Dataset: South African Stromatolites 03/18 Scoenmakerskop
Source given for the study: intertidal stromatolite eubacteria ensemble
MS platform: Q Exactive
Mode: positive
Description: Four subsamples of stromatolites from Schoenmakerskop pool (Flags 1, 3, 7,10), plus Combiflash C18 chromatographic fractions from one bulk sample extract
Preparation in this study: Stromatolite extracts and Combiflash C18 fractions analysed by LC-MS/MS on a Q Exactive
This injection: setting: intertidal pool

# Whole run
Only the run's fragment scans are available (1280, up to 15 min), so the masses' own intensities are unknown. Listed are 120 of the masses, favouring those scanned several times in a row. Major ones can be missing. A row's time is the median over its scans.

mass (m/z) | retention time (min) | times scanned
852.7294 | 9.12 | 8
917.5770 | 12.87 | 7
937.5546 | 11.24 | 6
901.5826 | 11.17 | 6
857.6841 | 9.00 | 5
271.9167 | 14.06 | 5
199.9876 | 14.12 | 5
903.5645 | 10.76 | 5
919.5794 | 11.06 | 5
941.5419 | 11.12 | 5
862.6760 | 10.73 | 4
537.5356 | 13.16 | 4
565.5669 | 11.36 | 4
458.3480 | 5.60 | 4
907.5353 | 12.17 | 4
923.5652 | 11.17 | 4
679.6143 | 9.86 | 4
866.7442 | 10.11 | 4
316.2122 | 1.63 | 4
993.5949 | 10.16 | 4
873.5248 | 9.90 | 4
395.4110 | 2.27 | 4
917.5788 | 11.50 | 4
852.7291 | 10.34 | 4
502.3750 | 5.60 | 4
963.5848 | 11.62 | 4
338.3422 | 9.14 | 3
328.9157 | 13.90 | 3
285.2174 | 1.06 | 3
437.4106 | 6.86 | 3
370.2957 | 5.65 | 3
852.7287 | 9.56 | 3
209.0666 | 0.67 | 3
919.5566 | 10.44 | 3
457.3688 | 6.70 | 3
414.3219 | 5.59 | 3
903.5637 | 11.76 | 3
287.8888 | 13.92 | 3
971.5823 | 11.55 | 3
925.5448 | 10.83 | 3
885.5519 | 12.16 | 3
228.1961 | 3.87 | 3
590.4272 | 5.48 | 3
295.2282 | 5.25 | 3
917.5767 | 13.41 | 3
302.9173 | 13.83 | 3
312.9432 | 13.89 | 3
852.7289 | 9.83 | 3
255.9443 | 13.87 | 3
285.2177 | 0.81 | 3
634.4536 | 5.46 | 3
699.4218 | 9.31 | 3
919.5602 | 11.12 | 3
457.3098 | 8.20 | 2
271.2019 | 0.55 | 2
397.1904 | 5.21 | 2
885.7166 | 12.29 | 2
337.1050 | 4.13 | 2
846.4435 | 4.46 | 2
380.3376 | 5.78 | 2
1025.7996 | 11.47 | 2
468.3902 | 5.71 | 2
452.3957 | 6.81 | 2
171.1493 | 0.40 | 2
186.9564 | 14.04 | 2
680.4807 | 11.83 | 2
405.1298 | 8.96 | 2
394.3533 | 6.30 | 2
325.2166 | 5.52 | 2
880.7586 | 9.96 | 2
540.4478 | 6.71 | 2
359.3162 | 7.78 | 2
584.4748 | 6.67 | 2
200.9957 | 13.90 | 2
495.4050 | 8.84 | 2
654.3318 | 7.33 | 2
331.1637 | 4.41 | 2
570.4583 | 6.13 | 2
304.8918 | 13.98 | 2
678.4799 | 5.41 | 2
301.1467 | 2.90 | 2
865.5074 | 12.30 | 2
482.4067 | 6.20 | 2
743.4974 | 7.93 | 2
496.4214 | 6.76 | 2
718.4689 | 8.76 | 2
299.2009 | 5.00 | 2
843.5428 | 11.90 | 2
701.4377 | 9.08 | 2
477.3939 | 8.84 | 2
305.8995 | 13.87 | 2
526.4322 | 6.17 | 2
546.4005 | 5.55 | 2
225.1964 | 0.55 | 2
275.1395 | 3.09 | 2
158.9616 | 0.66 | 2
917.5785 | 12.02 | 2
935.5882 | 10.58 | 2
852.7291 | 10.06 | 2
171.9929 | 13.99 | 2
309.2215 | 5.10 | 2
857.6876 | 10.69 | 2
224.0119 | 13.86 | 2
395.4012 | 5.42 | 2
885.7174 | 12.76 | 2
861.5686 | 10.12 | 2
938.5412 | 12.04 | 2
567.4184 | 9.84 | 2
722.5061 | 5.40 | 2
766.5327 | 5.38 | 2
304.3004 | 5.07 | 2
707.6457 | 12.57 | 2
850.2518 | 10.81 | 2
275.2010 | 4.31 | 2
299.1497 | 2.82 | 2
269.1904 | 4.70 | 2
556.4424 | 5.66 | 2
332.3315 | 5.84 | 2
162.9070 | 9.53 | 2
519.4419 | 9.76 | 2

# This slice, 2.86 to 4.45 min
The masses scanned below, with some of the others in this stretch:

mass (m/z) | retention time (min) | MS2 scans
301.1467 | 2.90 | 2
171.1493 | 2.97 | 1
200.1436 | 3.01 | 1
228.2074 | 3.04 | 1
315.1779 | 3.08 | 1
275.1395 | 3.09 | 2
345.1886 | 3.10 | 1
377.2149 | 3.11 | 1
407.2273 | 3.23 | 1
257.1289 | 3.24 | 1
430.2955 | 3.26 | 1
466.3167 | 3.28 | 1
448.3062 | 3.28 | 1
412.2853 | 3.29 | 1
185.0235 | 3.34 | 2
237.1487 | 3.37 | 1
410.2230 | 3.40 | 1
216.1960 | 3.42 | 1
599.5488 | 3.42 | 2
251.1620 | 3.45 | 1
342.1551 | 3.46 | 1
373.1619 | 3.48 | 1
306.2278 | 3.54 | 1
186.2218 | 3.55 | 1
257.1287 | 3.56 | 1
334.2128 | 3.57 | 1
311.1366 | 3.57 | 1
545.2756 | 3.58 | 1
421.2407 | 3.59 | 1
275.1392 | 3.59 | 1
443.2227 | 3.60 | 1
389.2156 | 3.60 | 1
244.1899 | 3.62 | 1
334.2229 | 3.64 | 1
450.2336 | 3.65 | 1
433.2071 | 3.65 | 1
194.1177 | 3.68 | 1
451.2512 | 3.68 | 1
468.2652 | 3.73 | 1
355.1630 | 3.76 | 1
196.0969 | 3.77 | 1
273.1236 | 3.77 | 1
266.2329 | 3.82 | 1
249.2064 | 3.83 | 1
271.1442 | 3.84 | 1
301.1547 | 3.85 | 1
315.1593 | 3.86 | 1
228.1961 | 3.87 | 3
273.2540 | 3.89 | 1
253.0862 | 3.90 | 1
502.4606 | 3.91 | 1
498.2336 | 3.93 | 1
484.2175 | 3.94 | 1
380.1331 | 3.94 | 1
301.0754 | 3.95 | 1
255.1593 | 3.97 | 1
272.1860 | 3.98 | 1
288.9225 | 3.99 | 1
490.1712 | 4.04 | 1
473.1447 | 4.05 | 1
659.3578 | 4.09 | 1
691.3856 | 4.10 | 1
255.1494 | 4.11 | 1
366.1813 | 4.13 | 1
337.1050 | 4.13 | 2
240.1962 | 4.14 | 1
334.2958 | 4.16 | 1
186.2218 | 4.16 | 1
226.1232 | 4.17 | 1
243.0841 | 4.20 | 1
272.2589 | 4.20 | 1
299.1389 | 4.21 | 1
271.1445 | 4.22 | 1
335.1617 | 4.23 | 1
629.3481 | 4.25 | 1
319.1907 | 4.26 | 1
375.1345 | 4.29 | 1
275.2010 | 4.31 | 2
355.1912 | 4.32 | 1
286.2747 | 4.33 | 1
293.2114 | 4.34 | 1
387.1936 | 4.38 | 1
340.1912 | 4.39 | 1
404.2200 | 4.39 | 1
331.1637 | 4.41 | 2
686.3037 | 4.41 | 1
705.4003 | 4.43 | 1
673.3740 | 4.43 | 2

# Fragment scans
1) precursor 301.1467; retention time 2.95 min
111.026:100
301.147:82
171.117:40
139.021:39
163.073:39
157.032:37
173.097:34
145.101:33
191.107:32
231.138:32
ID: Candidate ion formulas, none certain: C15H25O4S+, score 0.84. Top candidate: [M+H]+ of C15H24O4S. Assuming C15H25O4S+: peaks explained: 231.138 C15H19O2+, 191.107 C12H15O2+, 173.097 C12H13O+, 171.117 C13H15+, 157.032 C7H9O2S+, 145.101 C11H13+, 139.021 C7H7OS+, 111.026 C6H7S+.

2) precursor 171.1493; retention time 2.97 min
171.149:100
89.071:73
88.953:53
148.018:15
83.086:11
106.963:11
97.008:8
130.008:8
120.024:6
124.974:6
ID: Composition C9H19N2O+; not identified further. This scan alone may not settle the call.

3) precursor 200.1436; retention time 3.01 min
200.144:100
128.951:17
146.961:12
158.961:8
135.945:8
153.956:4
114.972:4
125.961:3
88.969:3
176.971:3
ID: Reads as inorganic or metal-containing ion.

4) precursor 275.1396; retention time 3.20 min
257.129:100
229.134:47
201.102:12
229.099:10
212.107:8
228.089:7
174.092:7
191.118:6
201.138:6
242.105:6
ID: Likely formula C15H18N2O3 ([M+H]+, ion C15H19N2O3+).
Fragment ions: 257.129 = C15H17N2O2+ (H2O lost); 229.134 = C14H17N2O+ (CH2O2 lost); 212.107 = C14H14NO+ (CH5NO2 lost); 201.138 = C13H17N2+ (C2H2O3 lost); 201.102 = C12H13N2O+ (C3H6O2 lost); 191.118 = C11H15N2O+ (C4H4O2 lost); 174.092 = C11H12NO+

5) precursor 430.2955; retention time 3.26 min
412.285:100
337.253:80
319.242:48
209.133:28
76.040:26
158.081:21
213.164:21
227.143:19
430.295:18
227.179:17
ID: C26H43NO6, seen as [M+H-2H2O]+. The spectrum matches glycocholic acid, CC(CCC(=O)NCC(=O)O)C1CCC2C3C(O)CC4CC(O)CCC4(C)C3CC(O)C12C (MSI level 2). Belongs to Steroids and steroid derivatives.
Fragment ions: 430.295 = C26H40NO4+ (precursor); 412.285 = C26H38NO3+ (H2O lost); 337.253 = C24H33O+ (C2H7NO3 lost); 319.242 = C24H31+; 227.179 = C17H23+; 227.143 = C16H19O+; 213.164 = C16H21+; 209.133 = C16H17+; 158.081 = C7H12NO3+; 76.040 = C2H6NO2+

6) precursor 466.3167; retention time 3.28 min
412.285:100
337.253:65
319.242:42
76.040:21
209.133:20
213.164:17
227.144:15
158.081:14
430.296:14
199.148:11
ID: Comes out with scan 5, and the two masses fit one molecule, C26H43NO6, as [M+H-2H2O]+ there and [M+H]+ here. Neutral formula C26H43NO6 ([M+H]+); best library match glycocholic acid, SMILES CC12CCC(O)CC1CC(O)C1C2CC(O)C2(C)C(C(C)CCC(=O)NCC(=O)O)CCC12. Compound class: Lipids and lipid-like molecules > Steroids and steroid derivatives.
Fragment ions: 430.296 = C26H40NO4+ (2 H2O lost); 412.285 = C26H38NO3+ (3 H2O lost); 337.253 = C24H33O+; 319.242 = C24H31+; 227.144 = C16H19O+; 213.164 = C16H21+; 209.133 = C16H17+; 199.148 = C15H19+; 158.081 = C7H12NO3+; 76.040 = C2H6NO2+

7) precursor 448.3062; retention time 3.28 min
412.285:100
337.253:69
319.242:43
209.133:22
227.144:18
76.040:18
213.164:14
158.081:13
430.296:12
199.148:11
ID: Elutes with scan 5, and together they fit one molecule, C26H43NO6, as [M+H-2H2O]+ there and [M+H-H2O]+ here. [M+H-H2O]+ of glycocholic acid (C26H43NO6); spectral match. C(C)(CCC(=O)NCC(=O)O)C1CCC2C3C(O)CC4CC(O)CCC4(C)C3CC(O)C12C. (Steroids and steroid derivatives).
Fragment ions: 430.296 = C26H40NO4+ (H2O lost); 412.285 = C26H38NO3+ (2 H2O lost); 337.253 = C24H33O+; 319.242 = C24H31+; 227.144 = C16H19O+; 213.164 = C16H21+; 209.133 = C16H17+; 199.148 = C15H19+; 158.081 = C7H12NO3+; 76.040 = C2H6NO2+

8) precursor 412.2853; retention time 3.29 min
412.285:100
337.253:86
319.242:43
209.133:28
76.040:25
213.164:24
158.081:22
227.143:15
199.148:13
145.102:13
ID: Composition C26H38NO3+; not identified further. Class: Steroids and steroid derivatives.
Fragment ions: 412.285 = C26H38NO3+ (precursor); 337.253 = C24H33O+ (C2H5NO2 lost); 319.242 = C24H31+ (C2H7NO3 lost); 227.143 = C16H19O+; 213.164 = C16H21+; 209.133 = C16H17+; 199.148 = C15H19+; 158.081 = C7H12NO3+; 145.102 = C11H13+; 76.040 = C2H6NO2+

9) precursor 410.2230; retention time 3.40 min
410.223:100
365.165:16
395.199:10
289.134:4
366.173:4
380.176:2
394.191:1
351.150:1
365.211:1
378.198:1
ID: Ion formula probably C27H28N3O+.
Fragment ions: 410.223 = C27H28N3O+ (precursor); 395.199 = C26H25N3O+•; 394.191 = C26H24N3O+ (CH4 lost); 380.176 = C25H22N3O+ (C2H6 lost); 378.198 = C26H24N3+ (CH4O lost); 366.173 = C25H22N2O+•; 365.165 = C25H21N2O+ (C2H7N lost); 351.150 = C24H19N2O+ (C3H9N lost); 289.134 = C19H17N2O+

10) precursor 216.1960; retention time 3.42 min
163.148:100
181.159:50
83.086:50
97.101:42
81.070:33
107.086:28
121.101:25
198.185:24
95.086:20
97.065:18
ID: Composition C12H26NO2+; not identified further.
Fragment ions: 198.185 = C12H24NO+ (H2O lost); 181.159 = C12H21O+ (H2O + NH3 lost); 163.148 = C12H19+ (2 H2O + NH3 lost); 121.101 = C9H13+; 107.086 = C8H11+; 97.101 = C7H13+; 97.065 = C6H9O+; 95.086 = C7H11+; 83.086 = C6H11+; 81.070 = C6H9+

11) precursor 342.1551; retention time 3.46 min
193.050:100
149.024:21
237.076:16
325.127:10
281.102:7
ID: Likely formula C16H20O7 ([M+NH4]+, ion C16H24NO7+).
Fragment ions: 281.102 = C14H17O6+ (C2H7NO lost); 237.076 = C12H13O5+; 193.050 = C10H9O4+; 149.024 = C8H5O3+
Chance of each structure for C16H20O7 [M+NH4]+: 0.27 O=C1OCCOCCOCCOCCOC(=O)c2cccc1c2; 0.08 O=C1OCCOCCOCCOCCOC(=O)c2ccccc21; 0.04 O=C1OCCOCCOCCOCCOC(=O)c2ccc1cc2; 0.61 something else

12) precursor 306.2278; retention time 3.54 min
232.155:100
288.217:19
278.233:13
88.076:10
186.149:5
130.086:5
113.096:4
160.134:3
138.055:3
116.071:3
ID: Likely formula C15H31NO5 ([M+H]+, ion C15H32NO5+). Class: Organooxygen compounds.
Fragment ions: 288.217 = C15H30NO4+ (H2O lost); 278.233 = C14H32NO4+ (CO lost); 232.155 = C11H22NO4+ (C4H10O lost); 186.149 = C10H20NO2+; 130.086 = C6H12NO2+; 113.096 = C7H13O+; 88.076 = C4H10NO+
Chance of each structure for C15H31NO5 [M+H]+: 0.16 CCCCOCC(O)CN(C=O)CC(O)COCCCC (in silico); 0.84 something else

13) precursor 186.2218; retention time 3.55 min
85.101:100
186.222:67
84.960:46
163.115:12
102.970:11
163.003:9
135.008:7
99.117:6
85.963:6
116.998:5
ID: Composition C12H28N+; not identified further. Class: Organonitrogen compounds.
Fragment ions: 186.222 = C12H28N+ (precursor); 99.117 = C7H15+ (C5H13N lost); 85.101 = C6H13+

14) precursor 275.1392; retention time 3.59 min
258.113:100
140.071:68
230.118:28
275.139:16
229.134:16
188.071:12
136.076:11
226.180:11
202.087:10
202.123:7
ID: Composition C15H19N2O3+; not identified further.
Fragment ions: 275.139 = C15H19N2O3+ (precursor); 258.113 = C15H16NO3+ (NH3 lost); 230.118 = C14H16NO2+ (CH3NO lost); 229.134 = C14H17N2O+ (CH2O2 lost); 202.123 = C13H16NO+ (C2H3NO2 lost); 202.087 = C12H12NO2+ (C3H7NO lost); 188.071 = C11H10NO2+ (C4H9NO lost); 140.071 = C7H10NO2+; 136.076 = C8H10NO+

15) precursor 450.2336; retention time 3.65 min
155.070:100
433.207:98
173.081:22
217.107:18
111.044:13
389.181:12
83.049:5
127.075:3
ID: Likely 1,4,7,14,17,20-hexaoxacyclohexacosane-8,13,21,26-tetrone, O=C1CCCCC(=O)OCCOCCOC(=O)CCCCC(=O)OCCOCCO1 (C20H32O10, [M+NH4]+). Class: Carboxylic acids and derivatives.
Fragment ions: 433.207 = C20H33O10+ (NH3 lost); 389.181 = C18H29O9+ (C2H7NO lost); 217.107 = C10H17O5+; 173.081 = C8H13O4+; 155.070 = C8H11O3+; 111.044 = C6H7O2+; 83.049 = C5H7O+
Chance of each structure for C20H32O10 [M+NH4]+: 0.73 1,4,7,14,17,20-hexaoxacyclohexacosane-8,13,21,26-tetrone, O=C1CCCCC(=O)OCCOCCOC(=O)CCCCC(=O)OCCOCCO1; 0.27 something else

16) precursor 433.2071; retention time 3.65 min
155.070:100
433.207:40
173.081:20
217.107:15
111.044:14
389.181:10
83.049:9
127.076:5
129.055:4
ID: Elutes with scan 15, and together they fit one molecule, C20H32O10, as [M+NH4]+ there and [M+H]+ here. So this ion is probably C20H33O10+.
Fragment ions: 433.207 = C20H33O10+ (precursor); 389.181 = C18H29O9+ (C2H4O lost); 217.107 = C10H17O5+; 173.081 = C8H13O4+; 155.070 = C8H11O3+; 129.055 = C6H9O3+; 127.076 = C7H11O2+; 111.044 = C6H7O2+; 83.049 = C5H7O+

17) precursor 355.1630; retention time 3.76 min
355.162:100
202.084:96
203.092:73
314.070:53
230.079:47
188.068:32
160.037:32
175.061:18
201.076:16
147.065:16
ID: Small ions: 147.065 C6H11O4+.

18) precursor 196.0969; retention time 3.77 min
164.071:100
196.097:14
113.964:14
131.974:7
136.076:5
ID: Likely formula C10H13NO3 ([M+H]+, ion C10H14NO3+). Class: Benzene and substituted derivatives.
Fragment ions: 196.097 = C10H14NO3+ (precursor); 164.071 = C9H10NO2+ (CH4O lost); 136.076 = C8H10NO+ (C2H4O2 lost)

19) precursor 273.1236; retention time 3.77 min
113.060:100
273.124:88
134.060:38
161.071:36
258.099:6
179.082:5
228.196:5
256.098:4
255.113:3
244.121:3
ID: Ion formula probably C15H17N2O3+.
Fragment ions: 273.124 = C15H17N2O3+ (precursor); 179.082 = C9H11N2O2+ (C6H6O lost); 161.071 = C9H9N2O+; 134.060 = C8H8NO+; 113.060 = C6H9O2+

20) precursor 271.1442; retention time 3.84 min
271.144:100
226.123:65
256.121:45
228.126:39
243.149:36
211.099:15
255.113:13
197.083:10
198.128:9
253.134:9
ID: Likely formula C16H18N2O2 ([M+H]+, ion C16H19N2O2+).
Fragment ions: 271.144 = C16H19N2O2+ (precursor); 256.121 = C15H16N2O2+•; 255.113 = C15H15N2O2+ (CH4 lost); 253.134 = C16H17N2O+ (H2O lost); 243.149 = C15H19N2O+ (CO lost); 228.126 = C14H16N2O+•; 226.123 = C15H16NO+ (CH3NO lost); 211.099 = C14H13NO+•; 198.128 = C14H16N+ (C2H3NO2 lost); 197.083 = C13H11NO+•

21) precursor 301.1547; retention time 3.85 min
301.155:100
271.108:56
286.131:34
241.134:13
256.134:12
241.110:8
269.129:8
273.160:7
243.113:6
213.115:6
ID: Likely formula C17H20N2O3 ([M+H]+, ion C17H21N2O3+).
Fragment ions: 301.155 = C17H21N2O3+ (precursor); 286.131 = C16H18N2O3+•; 273.160 = C16H21N2O2+ (CO lost); 271.108 = C15H15N2O3+ (C2H6 lost); 269.129 = C16H17N2O2+ (CH4O lost); 256.134 = C16H18NO2+ (CH3NO lost); 243.113 = C14H15N2O2+ (C3H6O lost); 241.134 = C15H17N2O+ (C2H4O2 lost); 241.110 = C15H15NO2+•; 213.115 = C14H15NO+•

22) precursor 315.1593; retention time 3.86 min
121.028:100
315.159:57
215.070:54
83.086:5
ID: Likely formula C19H22O4 ([M+H]+, ion C19H23O4+). Class: Benzene and substituted derivatives.
Fragment ions: 315.159 = C19H23O4+ (precursor); 215.070 = C13H11O3+; 121.028 = C7H5O2+; 83.086 = C6H11+

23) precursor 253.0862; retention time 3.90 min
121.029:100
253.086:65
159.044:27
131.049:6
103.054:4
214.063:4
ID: Composition C16H13O3+; not identified further. Class: Benzene and substituted derivatives.
Fragment ions: 253.086 = C16H13O3+ (precursor); 159.044 = C10H7O2+ (C6H6O lost); 131.049 = C9H7O+; 121.029 = C7H5O2+

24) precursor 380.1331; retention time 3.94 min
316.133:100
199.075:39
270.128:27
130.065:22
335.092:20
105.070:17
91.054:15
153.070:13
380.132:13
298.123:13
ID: Small ions: 130.065 C9H8N+, 105.070 C8H9+, 91.054 C7H7+. Commonly read as 130.065 (indole methylene), though other structures fit. Candidate ion formulas, none certain: C22H22NO3S+, score 0.16.

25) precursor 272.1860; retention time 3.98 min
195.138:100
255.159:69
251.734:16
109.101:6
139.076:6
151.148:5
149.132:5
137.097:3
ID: Composition C14H26NO4+; not identified further.
Fragment ions: 255.159 = C14H23O4+ (NH3 lost); 195.138 = C12H19O2+ (C2H7NO2 lost); 151.148 = C11H19+; 149.132 = C11H17+; 139.076 = C8H11O2+; 109.101 = C8H13+

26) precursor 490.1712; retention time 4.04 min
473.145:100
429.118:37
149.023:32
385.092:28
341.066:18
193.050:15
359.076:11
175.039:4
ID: Likely formula C24H24O10 ([M+NH4]+, ion C24H28NO10+). Class: Carboxylic acids and derivatives.
Fragment ions: 473.145 = C24H25O10+ (NH3 lost); 429.118 = C22H21O9+ (C2H7NO lost); 385.092 = C20H17O8+; 359.076 = C18H15O8+; 341.066 = C18H13O7+; 193.050 = C10H9O4+; 175.039 = C10H7O3+; 149.023 = C8H5O3+
Chance of each structure for C24H24O10 [M+NH4]+: 0.22 O=C1OCCOCCOC(=O)c2ccc(cc2)C(=O)OCCOCCOC(=O)c2ccc1cc2; 0.13 O=C1OCCOCCOC(=O)c2cccc(c2)C(=O)OCCOCCOC(=O)c2cccc1c2; 0.05 O=C1OCCOCCOC(=O)c2ccccc2C(=O)OCCOCCOC(=O)c2ccccc21; 0.60 something else

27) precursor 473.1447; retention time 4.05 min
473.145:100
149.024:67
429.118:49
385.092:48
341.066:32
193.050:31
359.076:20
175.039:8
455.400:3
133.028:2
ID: Appears at about the same time as scan 26, and the two masses fit one molecule, C24H24O10, as [M+NH4]+ there and [M+H]+ here. So this ion is probably C24H25O10+.
Fragment ions: 473.145 = C24H25O10+ (precursor); 429.118 = C22H21O9+ (C2H4O lost); 385.092 = C20H17O8+ (C4H8O2 lost); 359.076 = C18H15O8+; 341.066 = C18H13O7+; 193.050 = C10H9O4+; 175.039 = C10H7O3+; 149.024 = C8H5O3+

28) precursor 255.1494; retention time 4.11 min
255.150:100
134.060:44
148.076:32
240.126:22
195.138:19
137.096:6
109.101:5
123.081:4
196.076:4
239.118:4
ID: [M+H]+ of C16H18N2O; best candidate, uncertain: N,N-dimethyl-4-[4-(methylamino)benzoyl]aniline, CNc1ccc(C(=O)c2ccc(N(C)C)cc2)cc1. Class: Benzene and substituted derivatives.
Fragment ions: 255.150 = C16H19N2O+ (precursor); 240.126 = C15H16N2O+•; 239.118 = C15H15N2O+ (CH4 lost); 196.076 = C13H10NO+ (C3H9N lost); 148.076 = C9H10NO+; 137.096 = C9H13O+; 134.060 = C8H8NO+; 123.081 = C8H11O+; 109.101 = C8H13+
Chance of each structure for C16H18N2O [M+H]+: 0.62 N,N-dimethyl-4-[4-(methylamino)benzoyl]aniline, CNc1ccc(C(=O)c2ccc(N(C)C)cc2)cc1; 0.38 something else

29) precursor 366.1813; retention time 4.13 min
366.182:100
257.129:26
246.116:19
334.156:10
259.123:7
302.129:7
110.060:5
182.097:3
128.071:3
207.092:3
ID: Likely formula C21H23N3O3 ([M+H]+, ion C21H24N3O3+).
Fragment ions: 366.182 = C21H24N3O3+ (precursor); 334.156 = C20H20N3O2+ (CH4O lost); 302.129 = C19H16N3O+; 259.123 = C18H15N2+; 257.129 = C15H17N2O2+; 246.116 = C17H14N2+•; 207.092 = C14H11N2+; 182.097 = C13H12N+; 128.071 = C6H10NO2+; 110.060 = C6H8NO+

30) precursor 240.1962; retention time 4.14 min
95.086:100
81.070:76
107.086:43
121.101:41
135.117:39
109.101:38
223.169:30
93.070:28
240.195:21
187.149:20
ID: Composition C14H26NO2+; not identified further.
Fragment ions: 240.195 = C14H26NO2+ (precursor); 223.169 = C14H23O2+ (NH3 lost); 187.149 = C14H19+ (2 H2O + NH3 lost); 135.117 = C10H15+; 121.101 = C9H13+; 109.101 = C8H13+; 107.086 = C8H11+; 95.086 = C7H11+; 93.070 = C7H9+; 81.070 = C6H9+

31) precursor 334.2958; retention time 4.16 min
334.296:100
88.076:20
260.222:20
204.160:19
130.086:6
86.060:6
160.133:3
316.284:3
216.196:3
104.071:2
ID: Likely formula C18H39NO4 ([M+H]+, ion C18H40NO4+).
Fragment ions: 334.296 = C18H40NO4+ (precursor); 316.284 = C18H38NO3+ (H2O lost); 260.222 = C14H30NO3+ (C4H10O lost); 216.196 = C12H26NO2+; 204.160 = C10H22NO3+; 160.133 = C8H18NO2+; 130.086 = C6H12NO2+; 104.071 = C4H10NO2+; 88.076 = C4H10NO+; 86.060 = C4H8NO+

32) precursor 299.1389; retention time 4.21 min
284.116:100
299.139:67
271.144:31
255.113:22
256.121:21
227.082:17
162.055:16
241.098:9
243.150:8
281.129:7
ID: Likely formula C17H18N2O3 ([M+H]+, ion C17H19N2O3+).
Fragment ions: 299.139 = C17H19N2O3+ (precursor); 284.116 = C16H16N2O3+•; 281.129 = C17H17N2O2+ (H2O lost); 271.144 = C16H19N2O2+ (CO lost); 256.121 = C15H16N2O2+•; 255.113 = C15H15N2O2+ (C2H4O lost); 243.150 = C15H19N2O+ (C2O2 lost); 241.098 = C14H13N2O2+ (C3H6O lost); 227.082 = C13H11N2O2+ (C4H8O lost); 162.055 = C9H8NO2+
Chance of each structure for C17H18N2O3 [M+H]+: 0.06 CCc1cc(=O)n(C)c2c3c4c(cc12)C(C)=CC(O)N4CO3; 0.04 CCc1cc(=O)n2c3c(c4c(cc13)C(C)=CC(O)N4C)OC2; 0.90 something else

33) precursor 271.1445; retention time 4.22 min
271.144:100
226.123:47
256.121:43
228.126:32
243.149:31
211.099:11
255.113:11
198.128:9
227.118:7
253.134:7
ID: Composition C16H19N2O2+; not identified further.
Fragment ions: 271.144 = C16H19N2O2+ (precursor); 256.121 = C15H16N2O2+•; 255.113 = C15H15N2O2+ (CH4 lost); 253.134 = C16H17N2O+ (H2O lost); 243.149 = C15H19N2O+ (CO lost); 228.126 = C14H16N2O+•; 227.118 = C14H15N2O+ (C2H4O lost); 226.123 = C15H16NO+ (CH3NO lost); 211.099 = C14H13NO+•; 198.128 = C14H16N+ (C2H3NO2 lost)

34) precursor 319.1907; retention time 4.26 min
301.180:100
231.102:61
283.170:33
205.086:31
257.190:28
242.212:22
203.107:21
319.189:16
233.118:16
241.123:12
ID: Likely formula C19H26O4 ([M+H]+, ion C19H27O4+).
Fragment ions: 319.189 = C19H27O4+ (precursor); 301.180 = C19H25O3+ (H2O lost); 283.170 = C19H23O2+ (2 H2O lost); 257.190 = C18H25O+ (CH2O3 lost); 241.123 = C16H17O2+; 233.118 = C14H17O3+ (C5H10O lost); 231.102 = C14H15O3+ (C5H12O lost); 205.086 = C12H13O3+; 203.107 = C13H15O2+

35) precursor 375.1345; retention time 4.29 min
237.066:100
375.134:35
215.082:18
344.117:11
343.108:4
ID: Likely formula C22H18N2O4 ([M+H]+, ion C22H19N2O4+).
Fragment ions: 375.134 = C22H19N2O4+ (precursor); 344.117 = C21H16N2O3+•; 237.066 = C14H9N2O2+; 215.082 = C12H11N2O2+

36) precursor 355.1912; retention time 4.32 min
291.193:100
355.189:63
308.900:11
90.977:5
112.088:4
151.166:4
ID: No annotation.

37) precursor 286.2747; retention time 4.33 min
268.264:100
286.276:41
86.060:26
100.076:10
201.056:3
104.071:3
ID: Likely formula C17H35NO2 ([M+H]+, ion C17H36NO2+).
Fragment ions: 286.276 = C17H36NO2+ (precursor); 268.264 = C17H34NO+ (H2O lost); 100.076 = C5H10NO+; 86.060 = C4H8NO+

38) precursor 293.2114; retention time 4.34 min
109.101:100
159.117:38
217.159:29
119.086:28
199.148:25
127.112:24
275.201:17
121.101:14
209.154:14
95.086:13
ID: Composition C18H29O3+; not identified further.
Fragment ions: 275.201 = C18H27O2+ (H2O lost); 217.159 = C15H21O+ (C3H8O2 lost); 209.154 = C13H21O2+ (C5H8O lost); 199.148 = C15H19+; 159.117 = C12H15+; 127.112 = C8H15O+; 121.101 = C9H13+; 119.086 = C9H11+; 109.101 = C8H13+; 95.086 = C7H11+

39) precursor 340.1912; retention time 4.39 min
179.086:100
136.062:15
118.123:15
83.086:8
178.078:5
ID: Composition C21H26NO3+; not identified further. Class: Fluorenes.
Fragment ions: 179.086 = C14H11+; 118.123 = C6H16NO+; 83.086 = C6H11+

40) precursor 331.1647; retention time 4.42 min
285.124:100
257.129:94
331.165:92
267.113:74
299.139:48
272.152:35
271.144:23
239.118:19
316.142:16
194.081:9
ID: Likely formula C18H22N2O4 ([M+H]+, ion C18H23N2O4+).
Fragment ions: 331.165 = C18H23N2O4+ (precursor); 316.142 = C17H20N2O4+•; 299.139 = C17H19N2O3+ (CH4O lost); 285.124 = C16H17N2O3+ (C2H6O lost); 272.152 = C16H20N2O2+•; 271.144 = C16H19N2O2+ (C2H4O2 lost); 267.113 = C16H15N2O2+; 257.129 = C15H17N2O2+ (C3H6O2 lost); 239.118 = C15H15N2O+ (C3H8O3 lost); 194.081 = C10H12NO3+

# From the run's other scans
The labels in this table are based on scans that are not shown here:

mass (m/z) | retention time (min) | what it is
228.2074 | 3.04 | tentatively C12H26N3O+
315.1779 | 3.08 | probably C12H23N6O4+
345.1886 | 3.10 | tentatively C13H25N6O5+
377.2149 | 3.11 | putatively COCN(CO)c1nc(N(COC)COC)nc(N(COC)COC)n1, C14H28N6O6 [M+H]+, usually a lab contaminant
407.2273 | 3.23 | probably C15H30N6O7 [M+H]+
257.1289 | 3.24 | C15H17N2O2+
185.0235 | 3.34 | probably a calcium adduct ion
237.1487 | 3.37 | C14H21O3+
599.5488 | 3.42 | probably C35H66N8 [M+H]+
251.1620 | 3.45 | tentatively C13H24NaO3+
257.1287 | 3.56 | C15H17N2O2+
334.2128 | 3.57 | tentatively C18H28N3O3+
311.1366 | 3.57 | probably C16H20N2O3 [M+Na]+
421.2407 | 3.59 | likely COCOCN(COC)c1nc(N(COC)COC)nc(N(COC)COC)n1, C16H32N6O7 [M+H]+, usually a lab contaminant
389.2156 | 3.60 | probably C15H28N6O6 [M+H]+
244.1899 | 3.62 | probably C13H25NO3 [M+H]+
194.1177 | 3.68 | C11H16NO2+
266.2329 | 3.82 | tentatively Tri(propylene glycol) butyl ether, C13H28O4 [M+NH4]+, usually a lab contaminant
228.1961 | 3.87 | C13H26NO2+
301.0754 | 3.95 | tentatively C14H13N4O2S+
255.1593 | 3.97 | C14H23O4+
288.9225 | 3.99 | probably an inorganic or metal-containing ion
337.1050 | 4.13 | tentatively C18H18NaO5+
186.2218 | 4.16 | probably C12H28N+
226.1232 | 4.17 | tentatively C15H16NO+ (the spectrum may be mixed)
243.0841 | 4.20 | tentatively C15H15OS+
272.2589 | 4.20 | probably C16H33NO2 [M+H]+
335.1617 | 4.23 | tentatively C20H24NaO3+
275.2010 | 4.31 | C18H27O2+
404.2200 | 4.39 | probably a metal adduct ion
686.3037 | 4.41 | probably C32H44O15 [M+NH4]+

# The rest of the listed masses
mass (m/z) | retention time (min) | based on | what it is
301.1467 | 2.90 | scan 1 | no label
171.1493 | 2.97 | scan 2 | probably C9H19N2O+
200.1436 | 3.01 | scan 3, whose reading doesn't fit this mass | no label
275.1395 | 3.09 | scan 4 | probably C15H18N2O3 [M+H]+
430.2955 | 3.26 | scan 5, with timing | probably [M+H-2H2O]+ of the molecule that gives 466.3167 (putatively glycocholic acid)
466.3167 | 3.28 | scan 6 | putatively glycocholic acid, C26H43NO6 [M+H]+
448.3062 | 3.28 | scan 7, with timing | probably [M+H-H2O]+ of the molecule that gives 466.3167 (putatively glycocholic acid)
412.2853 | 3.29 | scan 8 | C26H38NO3+
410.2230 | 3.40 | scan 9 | tentatively C27H28N3O+
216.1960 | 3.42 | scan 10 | C12H26NO2+
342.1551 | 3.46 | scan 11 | probably C16H20O7 [M+NH4]+
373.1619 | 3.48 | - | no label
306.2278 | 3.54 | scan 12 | probably C15H31NO5 [M+H]+
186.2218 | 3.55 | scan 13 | C12H28N+
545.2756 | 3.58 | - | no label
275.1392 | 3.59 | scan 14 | C15H19N2O3+
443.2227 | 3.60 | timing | probably [M+Na]+ of the molecule that gives 421.2407 (likely COCOCN(COC)c1nc(N(COC)COC)nc(N(COC)COC)n1), usually a lab contaminant
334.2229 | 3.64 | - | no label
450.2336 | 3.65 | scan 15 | likely 1,4,7,14,17,20-hexaoxacyclohexacosane-8,13,21,26-tetrone, C20H32O10 [M+NH4]+, usually a lab contaminant
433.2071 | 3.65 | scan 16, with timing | probably [M+H]+ of the molecule that gives 450.2336 (C20H32O10), usually a lab contaminant
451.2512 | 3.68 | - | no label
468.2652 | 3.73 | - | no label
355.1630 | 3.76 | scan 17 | no label
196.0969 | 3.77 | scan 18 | probably C10H13NO3 [M+H]+
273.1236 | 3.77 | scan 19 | tentatively C15H17N2O3+
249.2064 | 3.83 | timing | probably [M+H]+ of the molecule that gives 266.2329 (tentatively Tri(propylene glycol) butyl ether), usually a lab contaminant
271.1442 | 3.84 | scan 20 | probably C16H18N2O2 [M+H]+
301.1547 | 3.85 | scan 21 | probably C17H20N2O3 [M+H]+
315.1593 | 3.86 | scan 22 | probably C19H22O4 [M+H]+
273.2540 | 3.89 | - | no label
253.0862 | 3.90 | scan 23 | C16H13O3+
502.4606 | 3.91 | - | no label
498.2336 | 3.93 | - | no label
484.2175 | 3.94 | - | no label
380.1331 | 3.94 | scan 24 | no label
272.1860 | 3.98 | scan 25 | C14H26NO4+
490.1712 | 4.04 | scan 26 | probably C24H24O10 [M+NH4]+
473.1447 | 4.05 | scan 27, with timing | probably [M+H]+ of the molecule that gives 490.1712 (C24H24O10)
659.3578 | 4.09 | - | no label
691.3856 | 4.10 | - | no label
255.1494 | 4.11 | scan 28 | tentatively N,N-dimethyl-4-[4-(methylamino)benzoyl]aniline, C16H18N2O [M+H]+, usually a lab contaminant
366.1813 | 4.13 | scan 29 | probably C21H23N3O3 [M+H]+
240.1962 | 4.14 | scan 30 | C14H26NO2+
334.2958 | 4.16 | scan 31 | probably C18H39NO4 [M+H]+
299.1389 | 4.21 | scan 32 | probably C17H18N2O3 [M+H]+
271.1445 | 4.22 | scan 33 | C16H19N2O2+
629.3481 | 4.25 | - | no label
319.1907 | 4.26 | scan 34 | probably C19H26O4 [M+H]+
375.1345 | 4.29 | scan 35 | probably C22H18N2O4 [M+H]+
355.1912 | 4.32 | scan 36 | no label
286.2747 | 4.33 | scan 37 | probably C17H35NO2 [M+H]+
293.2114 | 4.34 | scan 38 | C18H29O3+
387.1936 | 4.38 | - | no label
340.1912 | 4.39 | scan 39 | C21H26NO3+
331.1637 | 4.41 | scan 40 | probably C18H22N2O4 [M+H]+
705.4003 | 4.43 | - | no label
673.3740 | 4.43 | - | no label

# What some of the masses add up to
- At 3.28 min, 3 masses probably come from one molecule, putatively glycocholic acid (C26H43NO6): 466.3167 [M+H]+, 448.3062 [M+H-H2O]+ and 430.2955 [M+H-2H2O]+.
- At 3.59 min, 2 masses probably come from one molecule, likely COCOCN(COC)c1nc(N(COC)COC)nc(N(COC)COC)n1 (C16H32N6O7), usually a lab contaminant: 421.2407 [M+H]+ and 443.2227 [M+Na]+.
- At 3.65 min, 2 masses probably come from one molecule, likely 1,4,7,14,17,20-hexaoxacyclohexacosane-8,13,21,26-tetrone (C20H32O10), usually a lab contaminant: 450.2336 [M+NH4]+ and 433.2071 [M+H]+.
- At 3.82 min, 2 masses probably come from one molecule, tentatively Tri(propylene glycol) butyl ether (C13H28O4), usually a lab contaminant: 266.2329 [M+NH4]+ and 249.2064 [M+H]+.
- At 4.04 min, 2 masses probably come from one molecule, C24H24O10: 490.1712 [M+NH4]+ and 473.1447 [M+H]+.